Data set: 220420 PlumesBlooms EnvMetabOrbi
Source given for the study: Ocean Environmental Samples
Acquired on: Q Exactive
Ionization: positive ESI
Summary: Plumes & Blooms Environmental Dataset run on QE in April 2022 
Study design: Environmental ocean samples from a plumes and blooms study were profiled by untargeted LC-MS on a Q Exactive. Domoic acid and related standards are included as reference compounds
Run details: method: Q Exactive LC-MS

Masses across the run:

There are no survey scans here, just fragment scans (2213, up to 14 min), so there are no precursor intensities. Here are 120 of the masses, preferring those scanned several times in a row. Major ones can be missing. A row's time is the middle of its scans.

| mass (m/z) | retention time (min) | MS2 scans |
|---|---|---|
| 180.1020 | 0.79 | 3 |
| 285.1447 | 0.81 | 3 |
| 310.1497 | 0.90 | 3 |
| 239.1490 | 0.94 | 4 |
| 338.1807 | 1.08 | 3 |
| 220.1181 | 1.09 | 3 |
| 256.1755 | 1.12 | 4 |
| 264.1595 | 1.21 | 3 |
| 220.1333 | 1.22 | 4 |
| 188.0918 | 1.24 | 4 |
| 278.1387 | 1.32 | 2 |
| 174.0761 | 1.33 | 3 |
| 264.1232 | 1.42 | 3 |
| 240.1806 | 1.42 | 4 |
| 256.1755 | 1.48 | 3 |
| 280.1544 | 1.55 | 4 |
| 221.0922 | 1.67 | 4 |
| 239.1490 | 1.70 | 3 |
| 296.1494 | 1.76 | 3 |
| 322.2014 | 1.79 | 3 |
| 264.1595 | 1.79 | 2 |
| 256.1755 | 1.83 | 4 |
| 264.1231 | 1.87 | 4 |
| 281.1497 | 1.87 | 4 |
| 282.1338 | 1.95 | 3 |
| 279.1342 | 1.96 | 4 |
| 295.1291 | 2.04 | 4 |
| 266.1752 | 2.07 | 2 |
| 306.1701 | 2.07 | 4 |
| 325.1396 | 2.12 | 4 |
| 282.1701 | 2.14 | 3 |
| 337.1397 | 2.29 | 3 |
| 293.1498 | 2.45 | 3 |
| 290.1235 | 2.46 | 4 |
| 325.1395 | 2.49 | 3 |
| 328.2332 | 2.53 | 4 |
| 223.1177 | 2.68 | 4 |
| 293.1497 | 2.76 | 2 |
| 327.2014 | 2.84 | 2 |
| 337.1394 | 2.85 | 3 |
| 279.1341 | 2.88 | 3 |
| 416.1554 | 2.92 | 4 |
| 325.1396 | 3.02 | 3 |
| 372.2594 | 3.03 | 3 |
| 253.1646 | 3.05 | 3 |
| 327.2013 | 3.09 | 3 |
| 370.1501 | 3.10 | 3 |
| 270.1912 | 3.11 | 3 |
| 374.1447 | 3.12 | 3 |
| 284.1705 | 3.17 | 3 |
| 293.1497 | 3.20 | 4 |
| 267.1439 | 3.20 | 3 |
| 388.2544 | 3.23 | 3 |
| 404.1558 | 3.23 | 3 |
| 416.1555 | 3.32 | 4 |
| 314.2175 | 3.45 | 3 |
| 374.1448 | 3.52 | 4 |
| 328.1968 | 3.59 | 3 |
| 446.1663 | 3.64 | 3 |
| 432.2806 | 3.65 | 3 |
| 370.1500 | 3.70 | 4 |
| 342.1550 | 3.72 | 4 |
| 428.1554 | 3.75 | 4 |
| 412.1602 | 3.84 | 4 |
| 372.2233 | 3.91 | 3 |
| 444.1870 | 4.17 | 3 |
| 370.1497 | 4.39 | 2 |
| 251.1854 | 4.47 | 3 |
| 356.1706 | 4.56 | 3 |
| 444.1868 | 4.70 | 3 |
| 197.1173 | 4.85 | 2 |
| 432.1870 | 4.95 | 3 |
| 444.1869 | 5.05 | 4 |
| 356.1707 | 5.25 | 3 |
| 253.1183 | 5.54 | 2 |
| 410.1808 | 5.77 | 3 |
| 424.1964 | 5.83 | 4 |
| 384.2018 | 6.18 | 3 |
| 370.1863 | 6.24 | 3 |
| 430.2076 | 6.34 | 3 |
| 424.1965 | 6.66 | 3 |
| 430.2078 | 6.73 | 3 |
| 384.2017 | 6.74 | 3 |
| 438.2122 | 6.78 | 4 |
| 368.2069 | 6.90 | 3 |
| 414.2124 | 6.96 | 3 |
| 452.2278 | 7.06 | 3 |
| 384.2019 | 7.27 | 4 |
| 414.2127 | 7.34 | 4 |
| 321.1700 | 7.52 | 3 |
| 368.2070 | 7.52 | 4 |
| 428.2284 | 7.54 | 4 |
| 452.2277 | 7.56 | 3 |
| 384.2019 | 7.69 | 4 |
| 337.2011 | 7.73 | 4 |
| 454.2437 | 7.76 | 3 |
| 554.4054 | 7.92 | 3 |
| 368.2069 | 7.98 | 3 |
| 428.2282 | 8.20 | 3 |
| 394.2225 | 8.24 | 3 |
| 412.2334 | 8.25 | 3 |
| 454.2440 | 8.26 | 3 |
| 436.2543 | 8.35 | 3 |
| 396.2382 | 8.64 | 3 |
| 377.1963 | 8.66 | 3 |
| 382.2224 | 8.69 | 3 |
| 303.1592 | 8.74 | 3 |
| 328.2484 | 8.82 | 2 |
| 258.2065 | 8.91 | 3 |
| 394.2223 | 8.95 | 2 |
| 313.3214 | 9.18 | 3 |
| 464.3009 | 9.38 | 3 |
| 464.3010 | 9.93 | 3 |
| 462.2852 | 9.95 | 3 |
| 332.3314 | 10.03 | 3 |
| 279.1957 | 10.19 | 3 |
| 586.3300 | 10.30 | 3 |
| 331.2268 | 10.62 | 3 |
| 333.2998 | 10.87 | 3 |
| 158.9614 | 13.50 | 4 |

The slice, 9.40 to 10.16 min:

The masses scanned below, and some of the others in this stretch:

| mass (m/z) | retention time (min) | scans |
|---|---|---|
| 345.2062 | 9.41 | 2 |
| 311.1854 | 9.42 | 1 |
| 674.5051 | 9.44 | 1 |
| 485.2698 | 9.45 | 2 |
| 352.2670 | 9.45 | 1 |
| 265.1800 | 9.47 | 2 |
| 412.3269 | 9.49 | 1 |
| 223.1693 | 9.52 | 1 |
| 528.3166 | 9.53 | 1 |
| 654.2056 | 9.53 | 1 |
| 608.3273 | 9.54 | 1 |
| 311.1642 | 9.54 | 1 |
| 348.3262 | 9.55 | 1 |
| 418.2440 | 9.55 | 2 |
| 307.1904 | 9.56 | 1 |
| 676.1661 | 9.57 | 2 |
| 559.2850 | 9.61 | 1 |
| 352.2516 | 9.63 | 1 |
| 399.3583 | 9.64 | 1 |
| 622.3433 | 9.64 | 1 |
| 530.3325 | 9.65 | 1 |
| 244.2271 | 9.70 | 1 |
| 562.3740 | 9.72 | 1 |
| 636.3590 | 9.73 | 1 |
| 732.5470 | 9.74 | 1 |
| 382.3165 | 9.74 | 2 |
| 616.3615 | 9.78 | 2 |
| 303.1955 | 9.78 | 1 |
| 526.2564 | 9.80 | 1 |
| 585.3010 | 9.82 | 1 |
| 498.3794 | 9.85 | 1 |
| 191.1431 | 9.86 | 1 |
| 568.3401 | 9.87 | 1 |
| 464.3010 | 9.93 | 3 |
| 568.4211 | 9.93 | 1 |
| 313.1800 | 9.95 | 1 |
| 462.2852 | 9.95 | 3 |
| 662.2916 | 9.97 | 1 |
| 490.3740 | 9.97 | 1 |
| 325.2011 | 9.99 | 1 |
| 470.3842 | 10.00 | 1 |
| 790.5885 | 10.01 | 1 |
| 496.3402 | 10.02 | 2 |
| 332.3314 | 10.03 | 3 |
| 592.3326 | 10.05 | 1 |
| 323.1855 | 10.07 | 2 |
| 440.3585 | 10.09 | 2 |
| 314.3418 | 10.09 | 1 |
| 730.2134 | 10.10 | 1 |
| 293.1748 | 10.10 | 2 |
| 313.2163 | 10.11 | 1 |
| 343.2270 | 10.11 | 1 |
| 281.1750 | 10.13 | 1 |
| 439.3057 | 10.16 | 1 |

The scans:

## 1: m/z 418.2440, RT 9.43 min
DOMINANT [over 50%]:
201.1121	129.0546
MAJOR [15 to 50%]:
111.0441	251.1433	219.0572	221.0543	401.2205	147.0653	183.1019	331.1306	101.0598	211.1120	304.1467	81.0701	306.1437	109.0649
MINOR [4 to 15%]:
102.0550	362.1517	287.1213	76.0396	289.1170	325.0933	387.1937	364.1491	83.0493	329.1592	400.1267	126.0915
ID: Ion formula C20H36NO8+; adduct and structure open.
Peaks:
  m/z 81.0701 C6H9+
  m/z 83.0493 C5H7O+
  m/z 101.0598 C5H9O2+
  m/z 109.0649 C7H9O+
  m/z 111.0441 C6H7O2+
  m/z 129.0546 C6H9O3+
  m/z 147.0653 C6H11O4+
  m/z 183.1019 C10H15O3+
  m/z 201.1121 C10H17O4+
  m/z 211.1120 C15H15O+
  m/z 329.1592 C16H25O7+

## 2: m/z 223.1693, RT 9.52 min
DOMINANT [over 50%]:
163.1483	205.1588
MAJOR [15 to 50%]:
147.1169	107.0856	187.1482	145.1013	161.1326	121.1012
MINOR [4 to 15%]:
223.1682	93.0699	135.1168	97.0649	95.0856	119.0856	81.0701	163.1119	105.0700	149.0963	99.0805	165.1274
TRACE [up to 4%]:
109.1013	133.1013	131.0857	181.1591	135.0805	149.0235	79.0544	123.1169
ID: Ion formula C14H23O2+; adduct and structure open.
Peaks:
  m/z 81.0701 C6H9+
  m/z 93.0699 C7H9+
  m/z 95.0856 C7H11+
  m/z 97.0649 C6H9O+
  m/z 99.0805 C6H11O+
  m/z 105.0700 C8H9+
  m/z 107.0856 C8H11+
  m/z 119.0856 C9H11+
  m/z 121.1012 C9H13+
  m/z 135.1168 C10H15+
  m/z 145.1013 C11H13+
  m/z 147.1169 C11H15+
  m/z 149.0963 C10H13O+
  m/z 161.1326 C12H17+
  m/z 163.1119 C11H15O+
  m/z 163.1483 C12H19+
  m/z 165.1274 C11H17O+
  m/z 187.1482 C14H19+
  m/z 205.1588 C14H21O+
  m/z 223.1682 precursor

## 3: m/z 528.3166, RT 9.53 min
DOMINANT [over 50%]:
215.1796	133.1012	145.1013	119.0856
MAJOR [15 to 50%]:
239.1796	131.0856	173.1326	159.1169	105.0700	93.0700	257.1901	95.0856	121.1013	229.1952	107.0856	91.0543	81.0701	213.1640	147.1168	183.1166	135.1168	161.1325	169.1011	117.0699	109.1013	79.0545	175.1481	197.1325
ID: Ion formula probably C27H46NO9+.
Peaks:
  m/z 79.0545 C6H7+
  m/z 81.0701 C6H9+
  m/z 91.0543 C7H7+
  m/z 93.0700 C7H9+
  m/z 95.0856 C7H11+
  m/z 105.0700 C8H9+
  m/z 107.0856 C8H11+
  m/z 109.1013 C8H13+
  m/z 117.0699 C9H9+
  m/z 119.0856 C9H11+
  m/z 121.1013 C9H13+
  m/z 131.0856 C10H11+
  m/z 133.1012 C10H13+
  m/z 135.1168 C10H15+
  m/z 145.1013 C11H13+
  m/z 147.1168 C11H15+
  m/z 159.1169 C12H15+
  m/z 161.1325 C12H17+
  m/z 169.1011 C13H13+
  m/z 173.1326 C13H17+
  m/z 175.1481 C13H19+
  m/z 183.1166 C14H15+
  m/z 197.1325 C15H17+
  m/z 213.1640 C16H21+
  m/z 215.1796 C16H23+
  m/z 229.1952 C17H25+
  m/z 239.1796 C18H23+
  m/z 257.1901 C18H25O+

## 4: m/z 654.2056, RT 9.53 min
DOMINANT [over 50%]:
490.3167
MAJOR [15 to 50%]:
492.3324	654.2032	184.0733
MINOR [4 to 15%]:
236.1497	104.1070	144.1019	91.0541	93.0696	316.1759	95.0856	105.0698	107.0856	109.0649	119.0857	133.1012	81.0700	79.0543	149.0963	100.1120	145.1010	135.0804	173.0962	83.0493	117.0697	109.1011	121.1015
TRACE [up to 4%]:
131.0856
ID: Low-mass fragments fit 144.1019 C7H14NO2+, 133.1012 C10H13+, 119.0857 C9H11+, 109.0649 C7H9O+, 107.0856 C8H11+, 105.0698 C8H9+, 104.1070 C5H14NO+, 95.0856 C7H11+, 93.0696 C7H9+, 91.0541 C7H7+, 81.0700 C6H9+. No confident formula. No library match.

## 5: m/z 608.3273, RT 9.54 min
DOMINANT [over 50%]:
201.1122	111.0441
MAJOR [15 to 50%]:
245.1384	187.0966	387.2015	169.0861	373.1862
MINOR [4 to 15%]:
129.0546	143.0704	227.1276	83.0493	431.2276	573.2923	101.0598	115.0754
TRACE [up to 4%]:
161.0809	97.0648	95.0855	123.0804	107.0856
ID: Ion C28H50NO13+, likely [M+NH4]+ of C28H46O13; structure open.
Peaks:
  m/z 83.0493 C5H7O+
  m/z 101.0598 C5H9O2+
  m/z 111.0441 C6H7O2+
  m/z 115.0754 C6H11O2+
  m/z 129.0546 C6H9O3+
  m/z 143.0704 C7H11O3+
  m/z 169.0861 C9H13O3+
  m/z 187.0966 C9H15O4+
  m/z 201.1122 C10H17O4+
  m/z 227.1276 C12H19O4+
  m/z 245.1384 C12H21O5+
  m/z 373.1862 C18H29O8+
  m/z 387.2015 C19H31O8+
  m/z 431.2276 C21H35O9+
  m/z 573.2923 C28H45O12+

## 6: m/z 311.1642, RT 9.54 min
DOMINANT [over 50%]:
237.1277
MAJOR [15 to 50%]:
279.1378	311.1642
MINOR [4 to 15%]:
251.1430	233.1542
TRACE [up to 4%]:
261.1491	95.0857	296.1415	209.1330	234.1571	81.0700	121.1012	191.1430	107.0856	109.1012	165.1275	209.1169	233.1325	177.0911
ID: Ion formula C20H23O3+; adduct and structure open.
Peaks:
  m/z 237.1277 C17H17O+
  m/z 251.1430 C18H19O+
  m/z 279.1378 C19H19O2+
  m/z 311.1642 precursor

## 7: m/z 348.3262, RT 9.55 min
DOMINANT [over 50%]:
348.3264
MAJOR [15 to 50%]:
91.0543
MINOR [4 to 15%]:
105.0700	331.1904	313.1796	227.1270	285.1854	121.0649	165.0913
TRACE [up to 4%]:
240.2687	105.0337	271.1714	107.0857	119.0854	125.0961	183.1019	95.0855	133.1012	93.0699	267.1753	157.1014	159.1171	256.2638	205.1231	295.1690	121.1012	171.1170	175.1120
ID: Ion formula probably C23H42NO+.
Peaks:
  m/z 91.0543 C7H7+
  m/z 93.0699 C7H9+
  m/z 95.0855 C7H11+
  m/z 105.0337 C7H5O+
  m/z 105.0700 C8H9+
  m/z 107.0857 C8H11+
  m/z 119.0854 C9H11+
  m/z 121.0649 C8H9O+
  m/z 121.1012 C9H13+
  m/z 125.0961 C8H13O+
  m/z 133.1012 C10H13+
  m/z 157.1014 C12H13+
  m/z 159.1171 C12H15+
  m/z 171.1170 C13H15+
  m/z 175.1120 C12H15O+
  m/z 240.2687 C16H34N+
  m/z 256.2638 C16H34NO+
  m/z 348.3264 precursor

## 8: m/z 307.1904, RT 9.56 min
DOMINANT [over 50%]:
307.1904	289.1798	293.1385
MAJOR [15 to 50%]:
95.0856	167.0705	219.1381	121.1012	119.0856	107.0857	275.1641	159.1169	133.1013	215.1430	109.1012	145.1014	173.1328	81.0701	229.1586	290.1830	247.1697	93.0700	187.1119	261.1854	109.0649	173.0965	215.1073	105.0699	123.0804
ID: Ion formula C18H27O4+; adduct and structure open.
Peaks:
  m/z 81.0701 C6H9+
  m/z 93.0700 C7H9+
  m/z 95.0856 C7H11+
  m/z 105.0699 C8H9+
  m/z 107.0857 C8H11+
  m/z 109.0649 C7H9O+
  m/z 109.1012 C8H13+
  m/z 119.0856 C9H11+
  m/z 121.1012 C9H13+
  m/z 123.0804 C8H11O+
  m/z 133.1013 C10H13+
  m/z 145.1014 C11H13+
  m/z 159.1169 C12H15+
  m/z 167.0705 C9H11O3+
  m/z 173.0965 C12H13O+
  m/z 173.1328 C13H17+
  m/z 187.1119 C13H15O+
  m/z 215.1430 C15H19O+
  m/z 219.1381 C14H19O2+
  m/z 229.1586 C16H21O+
  m/z 247.1697 C16H23O2+
  m/z 261.1854 C17H25O2+
  m/z 275.1641 C17H23O3+
  m/z 289.1798 C18H25O3+
  m/z 307.1904 precursor

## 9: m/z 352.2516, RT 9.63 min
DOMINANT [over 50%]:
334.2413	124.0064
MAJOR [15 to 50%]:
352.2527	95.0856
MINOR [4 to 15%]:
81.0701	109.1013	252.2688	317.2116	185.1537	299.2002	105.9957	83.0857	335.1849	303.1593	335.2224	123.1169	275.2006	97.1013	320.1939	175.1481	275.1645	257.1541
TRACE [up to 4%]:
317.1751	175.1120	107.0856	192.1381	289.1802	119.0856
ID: Ion C17H38NO4S+, likely [M+H]+ of C17H37NO4S; structure open. Class: Organic sulfonic acids and derivatives.
Peaks:
  m/z 81.0701 C6H9+
  m/z 83.0857 C6H11+
  m/z 95.0856 C7H11+
  m/z 97.1013 C7H13+
  m/z 105.9957 C2H4NO2S+
  m/z 109.1013 C8H13+
  m/z 123.1169 C9H15+
  m/z 124.0064 C2H6NO3S+
  m/z 175.1481 C13H19+
  m/z 185.1537 C11H21O2+
  m/z 252.2688 C17H34N+
  m/z 334.2413 C17H36NO3S+
  m/z 352.2527 precursor

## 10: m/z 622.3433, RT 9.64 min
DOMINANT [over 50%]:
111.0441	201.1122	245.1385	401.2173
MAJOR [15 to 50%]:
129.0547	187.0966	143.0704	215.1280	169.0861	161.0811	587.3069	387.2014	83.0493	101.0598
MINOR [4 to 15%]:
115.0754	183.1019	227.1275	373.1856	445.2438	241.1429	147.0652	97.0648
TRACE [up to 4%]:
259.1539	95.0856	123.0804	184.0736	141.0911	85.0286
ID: Ion C29H52NO13+, likely [M+NH4]+ of C29H48O13; structure open.
Peaks:
  m/z 83.0493 C5H7O+
  m/z 97.0648 C6H9O+
  m/z 101.0598 C5H9O2+
  m/z 111.0441 C6H7O2+
  m/z 115.0754 C6H11O2+
  m/z 129.0547 C6H9O3+
  m/z 143.0704 C7H11O3+
  m/z 147.0652 C6H11O4+
  m/z 161.0811 C7H13O4+
  m/z 169.0861 C9H13O3+
  m/z 183.1019 C10H15O3+
  m/z 187.0966 C9H15O4+
  m/z 201.1122 C10H17O4+
  m/z 215.1280 C11H19O4+
  m/z 227.1275 C12H19O4+
  m/z 241.1429 C13H21O4+
  m/z 245.1385 C12H21O5+
  m/z 373.1856 C18H29O8+
  m/z 387.2014 C19H31O8+
  m/z 401.2173 C20H33O8+
  m/z 445.2438 C22H37O9+
  m/z 587.3069 C29H47O12+

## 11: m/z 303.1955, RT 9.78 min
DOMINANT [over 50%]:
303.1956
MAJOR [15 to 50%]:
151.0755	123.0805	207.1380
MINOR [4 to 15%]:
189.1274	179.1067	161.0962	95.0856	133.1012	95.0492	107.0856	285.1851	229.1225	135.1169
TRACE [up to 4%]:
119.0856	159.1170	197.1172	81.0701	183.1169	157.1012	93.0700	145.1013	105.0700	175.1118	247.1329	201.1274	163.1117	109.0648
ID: Ion formula C19H27O3+; adduct and structure open.
Peaks:
  m/z 81.0701 C6H9+
  m/z 93.0700 C7H9+
  m/z 95.0492 C6H7O+
  m/z 95.0856 C7H11+
  m/z 105.0700 C8H9+
  m/z 107.0856 C8H11+
  m/z 109.0648 C7H9O+
  m/z 119.0856 C9H11+
  m/z 123.0805 C8H11O+
  m/z 133.1012 C10H13+
  m/z 135.1169 C10H15+
  m/z 145.1013 C11H13+
  m/z 151.0755 C9H11O2+
  m/z 157.1012 C12H13+
  m/z 159.1170 C12H15+
  m/z 161.0962 C11H13O+
  m/z 163.1117 C11H15O+
  m/z 175.1118 C12H15O+
  m/z 179.1067 C11H15O2+
  m/z 183.1169 C14H15+
  m/z 189.1274 C13H17O+
  m/z 197.1172 C11H17O3+
  m/z 201.1274 C14H17O+
  m/z 207.1380 C13H19O2+
  m/z 229.1225 C15H17O2+
  m/z 247.1329 C15H19O3+
  m/z 285.1851 C19H25O2+
  m/z 303.1956 precursor

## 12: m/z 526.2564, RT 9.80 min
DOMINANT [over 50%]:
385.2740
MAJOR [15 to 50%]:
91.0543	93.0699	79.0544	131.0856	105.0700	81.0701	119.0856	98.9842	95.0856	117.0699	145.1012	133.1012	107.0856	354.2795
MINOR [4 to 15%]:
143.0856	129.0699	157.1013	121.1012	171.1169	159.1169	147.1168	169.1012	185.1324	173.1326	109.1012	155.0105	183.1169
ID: Low-mass fragments fit 173.1326 C13H17+, 171.1169 C13H15+, 169.1012 C13H13+, 159.1169 C12H15+, 157.1013 C12H13+, 147.1168 C11H15+, 145.1012 C11H13+, 143.0856 C11H11+, 133.1012 C10H13+, 131.0856 C10H11+, 129.0699 C10H9+, 121.1012 C9H13+, 119.0856 C9H11+, 117.0699 C9H9+, 109.1012 C8H13+, 107.0856 C8H11+, 105.0700 C8H9+, 95.0856 C7H11+, 93.0699 C7H9+, 91.0543 C7H7+, 81.0701 C6H9+, 79.0544 C6H7+. Often a marker: 91.0543 (benzyl or tropylium); isomers are possible. Formula candidates: C26H41NO8P+, score 0.43. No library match.

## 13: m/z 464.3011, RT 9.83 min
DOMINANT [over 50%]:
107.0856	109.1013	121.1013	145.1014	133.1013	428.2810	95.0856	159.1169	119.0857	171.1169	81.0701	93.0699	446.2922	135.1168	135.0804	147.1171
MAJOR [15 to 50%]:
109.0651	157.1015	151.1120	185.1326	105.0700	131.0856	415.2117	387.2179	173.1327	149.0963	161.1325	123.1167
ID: Ion formula C26H42NO6+; adduct and structure open.
Peaks:
  m/z 81.0701 C6H9+
  m/z 93.0699 C7H9+
  m/z 95.0856 C7H11+
  m/z 105.0700 C8H9+
  m/z 107.0856 C8H11+
  m/z 109.0651 C7H9O+
  m/z 109.1013 C8H13+
  m/z 119.0857 C9H11+
  m/z 121.1013 C9H13+
  m/z 123.1167 C9H15+
  m/z 131.0856 C10H11+
  m/z 133.1013 C10H13+
  m/z 135.0804 C9H11O+
  m/z 135.1168 C10H15+
  m/z 145.1014 C11H13+
  m/z 147.1171 C11H15+
  m/z 149.0963 C10H13O+
  m/z 151.1120 C10H15O+
  m/z 157.1015 C12H13+
  m/z 159.1169 C12H15+
  m/z 161.1325 C12H17+
  m/z 171.1169 C13H15+
  m/z 173.1327 C13H17+
  m/z 185.1326 C14H17+
  m/z 387.2179 C23H31O5+
  m/z 428.2810 C26H38NO4+

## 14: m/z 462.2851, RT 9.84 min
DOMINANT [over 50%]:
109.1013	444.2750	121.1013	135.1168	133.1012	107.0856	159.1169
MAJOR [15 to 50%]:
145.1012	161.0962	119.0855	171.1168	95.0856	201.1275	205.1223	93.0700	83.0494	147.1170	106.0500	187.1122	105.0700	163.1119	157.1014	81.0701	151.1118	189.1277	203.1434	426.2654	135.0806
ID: Ion formula C26H40NO6+; adduct and structure open.
Peaks:
  m/z 81.0701 C6H9+
  m/z 83.0494 C5H7O+
  m/z 93.0700 C7H9+
  m/z 95.0856 C7H11+
  m/z 105.0700 C8H9+
  m/z 106.0500 C3H8NO3+
  m/z 107.0856 C8H11+
  m/z 109.1013 C8H13+
  m/z 119.0855 C9H11+
  m/z 121.1013 C9H13+
  m/z 133.1012 C10H13+
  m/z 135.0806 C9H11O+
  m/z 135.1168 C10H15+
  m/z 145.1012 C11H13+
  m/z 147.1170 C11H15+
  m/z 151.1118 C10H15O+
  m/z 157.1014 C12H13+
  m/z 159.1169 C12H15+
  m/z 161.0962 C11H13O+
  m/z 163.1119 C11H15O+
  m/z 171.1168 C13H15+
  m/z 187.1122 C13H15O+
  m/z 189.1277 C13H17O+
  m/z 201.1275 C14H17O+
  m/z 203.1434 C14H19O+
  m/z 205.1223 C13H17O2+
  m/z 426.2654 C26H36NO4+
  m/z 444.2750 C26H38NO5+

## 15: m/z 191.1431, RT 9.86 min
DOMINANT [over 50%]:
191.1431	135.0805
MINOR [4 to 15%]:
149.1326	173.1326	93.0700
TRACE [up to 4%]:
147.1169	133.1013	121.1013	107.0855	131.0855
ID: Ion formula C13H19O+; adduct and structure open.
Peaks:
  m/z 93.0700 C7H9+
  m/z 135.0805 C9H11O+
  m/z 149.1326 C11H17+
  m/z 173.1326 C13H17+
  m/z 191.1431 precursor

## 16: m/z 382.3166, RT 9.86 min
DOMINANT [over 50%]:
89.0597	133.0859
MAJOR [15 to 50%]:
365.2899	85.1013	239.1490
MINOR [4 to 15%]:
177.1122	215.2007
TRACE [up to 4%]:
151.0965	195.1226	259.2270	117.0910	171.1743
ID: Ion C19H44NO6+, likely [M+NH4]+ of C19H40O6; structure open. Class: Organooxygen compounds.
Peaks:
  m/z 85.1013 C6H13+
  m/z 89.0597 C4H9O2+
  m/z 133.0859 C6H13O3+
  m/z 177.1122 C8H17O4+
  m/z 239.1490 C10H23O6+
  m/z 365.2899 C19H41O6+

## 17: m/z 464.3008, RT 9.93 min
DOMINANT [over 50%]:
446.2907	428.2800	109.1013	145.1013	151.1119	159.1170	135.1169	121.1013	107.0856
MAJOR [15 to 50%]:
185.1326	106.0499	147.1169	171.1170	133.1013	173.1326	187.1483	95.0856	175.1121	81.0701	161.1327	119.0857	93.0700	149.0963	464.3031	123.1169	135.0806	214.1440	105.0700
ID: Ion formula C26H42NO6+; adduct and structure open.
Peaks:
  m/z 81.0701 C6H9+
  m/z 93.0700 C7H9+
  m/z 95.0856 C7H11+
  m/z 105.0700 C8H9+
  m/z 106.0499 C3H8NO3+
  m/z 107.0856 C8H11+
  m/z 109.1013 C8H13+
  m/z 119.0857 C9H11+
  m/z 121.1013 C9H13+
  m/z 123.1169 C9H15+
  m/z 133.1013 C10H13+
  m/z 135.0806 C9H11O+
  m/z 135.1169 C10H15+
  m/z 145.1013 C11H13+
  m/z 147.1169 C11H15+
  m/z 149.0963 C10H13O+
  m/z 151.1119 C10H15O+
  m/z 159.1170 C12H15+
  m/z 161.1327 C12H17+
  m/z 171.1170 C13H15+
  m/z 173.1326 C13H17+
  m/z 175.1121 C12H15O+
  m/z 185.1326 C14H17+
  m/z 187.1483 C14H19+
  m/z 214.1440 C11H20NO3+
  m/z 428.2800 C26H38NO4+
  m/z 446.2907 C26H40NO5+
  m/z 464.3031 precursor

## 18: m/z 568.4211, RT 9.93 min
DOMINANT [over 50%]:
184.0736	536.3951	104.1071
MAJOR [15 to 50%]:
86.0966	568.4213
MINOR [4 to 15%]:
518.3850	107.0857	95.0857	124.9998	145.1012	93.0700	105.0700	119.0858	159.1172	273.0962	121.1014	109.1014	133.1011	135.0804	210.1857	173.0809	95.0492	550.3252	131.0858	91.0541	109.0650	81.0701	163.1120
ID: Neutral losses: CH4O to 536.3951. Low-mass fragments fit 173.0809 C8H13O4+, 163.1120 C11H15O+, 159.1172 C12H15+, 145.1012 C11H13+, 135.0804 C9H11O+, 133.1011 C10H13+, 131.0858 C10H11+, 121.1014 C9H13+, 119.0858 C9H11+, 109.1014 C8H13+, 109.0650 C7H9O+, 107.0857 C8H11+, 105.0700 C8H9+, 104.1071 C5H14NO+, 95.0857 C7H11+, 95.0492 C6H7O+, 93.0700 C7H9+, 91.0541 C7H7+, 86.0966 C5H12N+, 81.0701 C6H9+. Often a marker: 104.1071 (choline); isomers are possible. No confident formula. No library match.

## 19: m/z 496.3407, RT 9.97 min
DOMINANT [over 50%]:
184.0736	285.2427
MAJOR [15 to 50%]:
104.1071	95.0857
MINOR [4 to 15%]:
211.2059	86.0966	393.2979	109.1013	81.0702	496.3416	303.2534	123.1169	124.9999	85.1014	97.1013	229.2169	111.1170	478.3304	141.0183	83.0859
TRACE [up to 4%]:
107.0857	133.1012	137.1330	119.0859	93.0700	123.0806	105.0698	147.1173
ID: Fragments are those of a lysophosphatidylcholine. Mass fits LPC 16:0, C24H50NO7P, as [M+H]+. The spectrum gives chain length, not branching or attachment site.
Peaks:
  m/z 81.0702 C6H9+
  m/z 83.0859 C6H11+
  m/z 85.1014 C6H13+
  m/z 86.0966 C5H12N+
  m/z 95.0857 C7H11+
  m/z 97.1013 C7H13+
  m/z 104.1071 C5H14NO+
  m/z 109.1013 C8H13+
  m/z 111.1170 C8H15+
  m/z 123.1169 C9H15+
  m/z 124.9999 C2H6O4P+
  m/z 141.0183 C6H5O4+
  m/z 184.0736 C5H15NO4P+
  m/z 211.2059 C14H27O+
  m/z 229.2169 C14H29O2+
  m/z 285.2427 C17H33O3+
  m/z 303.2534 C17H35O4+
  m/z 478.3304 C24H49NO6P+
  m/z 496.3416 precursor

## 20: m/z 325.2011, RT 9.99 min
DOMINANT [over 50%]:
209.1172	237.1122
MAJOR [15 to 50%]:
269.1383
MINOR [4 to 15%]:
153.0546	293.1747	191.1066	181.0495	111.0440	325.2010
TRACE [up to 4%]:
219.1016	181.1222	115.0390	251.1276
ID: Ion formula probably C18H29O5+.
Peaks:
  m/z 111.0440 C6H7O2+
  m/z 153.0546 C8H9O3+
  m/z 181.0495 C9H9O4+
  m/z 191.1066 C12H15O2+
  m/z 209.1172 C12H17O3+
  m/z 237.1122 C13H17O4+
  m/z 269.1383 C14H21O5+
  m/z 293.1747 C17H25O4+
  m/z 325.2010 precursor

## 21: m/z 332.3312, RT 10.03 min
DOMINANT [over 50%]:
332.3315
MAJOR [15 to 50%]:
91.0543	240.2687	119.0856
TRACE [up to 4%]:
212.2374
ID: Ion formula C23H42N+; adduct and structure open. Class: Benzene and substituted derivatives.
Peaks:
  m/z 91.0543 C7H7+
  m/z 119.0856 C9H11+
  m/z 212.2374 C14H30N+
  m/z 240.2687 C16H34N+
  m/z 332.3315 precursor

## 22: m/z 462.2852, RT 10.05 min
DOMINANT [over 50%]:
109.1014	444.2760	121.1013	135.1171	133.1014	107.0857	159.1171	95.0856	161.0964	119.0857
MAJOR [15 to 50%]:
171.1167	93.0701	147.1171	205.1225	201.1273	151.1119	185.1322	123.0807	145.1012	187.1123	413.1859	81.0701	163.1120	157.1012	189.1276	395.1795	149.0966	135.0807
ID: Ion formula C26H40NO6+; adduct and structure open.
Peaks:
  m/z 81.0701 C6H9+
  m/z 93.0701 C7H9+
  m/z 95.0856 C7H11+
  m/z 107.0857 C8H11+
  m/z 109.1014 C8H13+
  m/z 119.0857 C9H11+
  m/z 121.1013 C9H13+
  m/z 123.0807 C8H11O+
  m/z 133.1014 C10H13+
  m/z 135.0807 C9H11O+
  m/z 135.1171 C10H15+
  m/z 145.1012 C11H13+
  m/z 147.1171 C11H15+
  m/z 149.0966 C10H13O+
  m/z 151.1119 C10H15O+
  m/z 157.1012 C12H13+
  m/z 159.1171 C12H15+
  m/z 161.0964 C11H13O+
  m/z 163.1120 C11H15O+
  m/z 171.1167 C13H15+
  m/z 185.1322 C14H17+
  m/z 187.1123 C13H15O+
  m/z 189.1276 C13H17O+
  m/z 201.1273 C14H17O+
  m/z 205.1225 C13H17O2+
  m/z 444.2760 C26H38NO5+

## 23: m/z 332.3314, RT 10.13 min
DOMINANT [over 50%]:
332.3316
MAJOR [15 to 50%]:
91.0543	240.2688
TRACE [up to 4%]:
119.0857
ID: [M]+ of C23H42N: Benzyl-dimethyl-tetradecylammonium, CCCCCCCCCCCCCC[N+](C)(C)Cc1ccccc1, or an isomer much like it. Class: Benzene and substituted derivatives.
Peaks:
  m/z 91.0543 C7H7+
  m/z 119.0857 C9H11+
  m/z 240.2688 C16H34N+
  m/z 332.3316 precursor

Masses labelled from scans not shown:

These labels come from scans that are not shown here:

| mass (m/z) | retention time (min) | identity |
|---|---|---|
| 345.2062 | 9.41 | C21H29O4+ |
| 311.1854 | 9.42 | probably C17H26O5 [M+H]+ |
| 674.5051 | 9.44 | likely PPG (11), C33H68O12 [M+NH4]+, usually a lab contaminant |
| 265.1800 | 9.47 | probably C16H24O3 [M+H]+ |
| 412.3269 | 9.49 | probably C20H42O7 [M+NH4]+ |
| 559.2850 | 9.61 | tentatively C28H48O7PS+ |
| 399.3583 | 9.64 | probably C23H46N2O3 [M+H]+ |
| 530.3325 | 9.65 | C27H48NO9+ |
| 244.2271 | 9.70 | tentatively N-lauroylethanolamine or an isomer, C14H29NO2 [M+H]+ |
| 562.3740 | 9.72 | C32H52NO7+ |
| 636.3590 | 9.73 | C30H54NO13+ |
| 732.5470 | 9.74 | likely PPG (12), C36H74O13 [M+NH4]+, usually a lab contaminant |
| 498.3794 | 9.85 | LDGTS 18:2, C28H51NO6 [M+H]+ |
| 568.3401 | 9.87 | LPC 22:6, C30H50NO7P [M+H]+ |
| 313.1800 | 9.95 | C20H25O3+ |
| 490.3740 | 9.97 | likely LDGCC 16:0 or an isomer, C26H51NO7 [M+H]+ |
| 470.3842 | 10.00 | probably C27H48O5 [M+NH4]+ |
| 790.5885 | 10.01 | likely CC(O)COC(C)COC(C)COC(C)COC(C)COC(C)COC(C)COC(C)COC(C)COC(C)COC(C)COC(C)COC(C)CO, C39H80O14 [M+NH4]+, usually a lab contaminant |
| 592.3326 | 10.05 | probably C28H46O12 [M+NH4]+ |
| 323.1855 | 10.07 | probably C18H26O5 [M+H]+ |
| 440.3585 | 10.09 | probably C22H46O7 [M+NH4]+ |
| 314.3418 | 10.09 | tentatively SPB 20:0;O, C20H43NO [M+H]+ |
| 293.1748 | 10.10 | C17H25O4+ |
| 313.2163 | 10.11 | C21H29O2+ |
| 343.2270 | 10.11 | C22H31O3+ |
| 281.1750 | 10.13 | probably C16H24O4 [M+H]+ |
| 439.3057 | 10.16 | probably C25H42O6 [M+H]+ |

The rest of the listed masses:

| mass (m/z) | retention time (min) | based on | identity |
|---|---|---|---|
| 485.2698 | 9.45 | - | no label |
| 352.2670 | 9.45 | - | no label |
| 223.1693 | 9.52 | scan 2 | C14H23O2+ |
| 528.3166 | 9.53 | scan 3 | tentatively C27H46NO9+ |
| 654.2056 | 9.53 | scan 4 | no label |
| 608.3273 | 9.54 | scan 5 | probably C28H46O13 [M+NH4]+ |
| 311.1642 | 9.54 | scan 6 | C20H23O3+ |
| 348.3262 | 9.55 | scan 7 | tentatively C23H42NO+ |
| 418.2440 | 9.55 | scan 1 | C20H36NO8+ |
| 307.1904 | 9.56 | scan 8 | C18H27O4+ |
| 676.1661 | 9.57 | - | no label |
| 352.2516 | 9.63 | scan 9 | probably C17H37NO4S [M+H]+ |
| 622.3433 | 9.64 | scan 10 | probably C29H48O13 [M+NH4]+ |
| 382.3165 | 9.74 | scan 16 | probably C19H40O6 [M+NH4]+ |
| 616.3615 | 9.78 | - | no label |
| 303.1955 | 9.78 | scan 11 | C19H27O3+ |
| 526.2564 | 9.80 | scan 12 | no label |
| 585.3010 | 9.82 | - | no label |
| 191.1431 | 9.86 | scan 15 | C13H19O+ |
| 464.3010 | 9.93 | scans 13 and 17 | C26H42NO6+ |
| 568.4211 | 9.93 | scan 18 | no label |
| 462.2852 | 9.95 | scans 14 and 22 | C26H40NO6+ |
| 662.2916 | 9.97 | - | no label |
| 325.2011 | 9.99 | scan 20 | tentatively C18H29O5+ |
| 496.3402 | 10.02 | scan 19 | LPC 16:0, C24H50NO7P [M+H]+ |
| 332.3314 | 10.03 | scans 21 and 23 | Benzyl-dimethyl-tetradecylammonium or an isomer, C23H42N [M]+, usually a lab contaminant |
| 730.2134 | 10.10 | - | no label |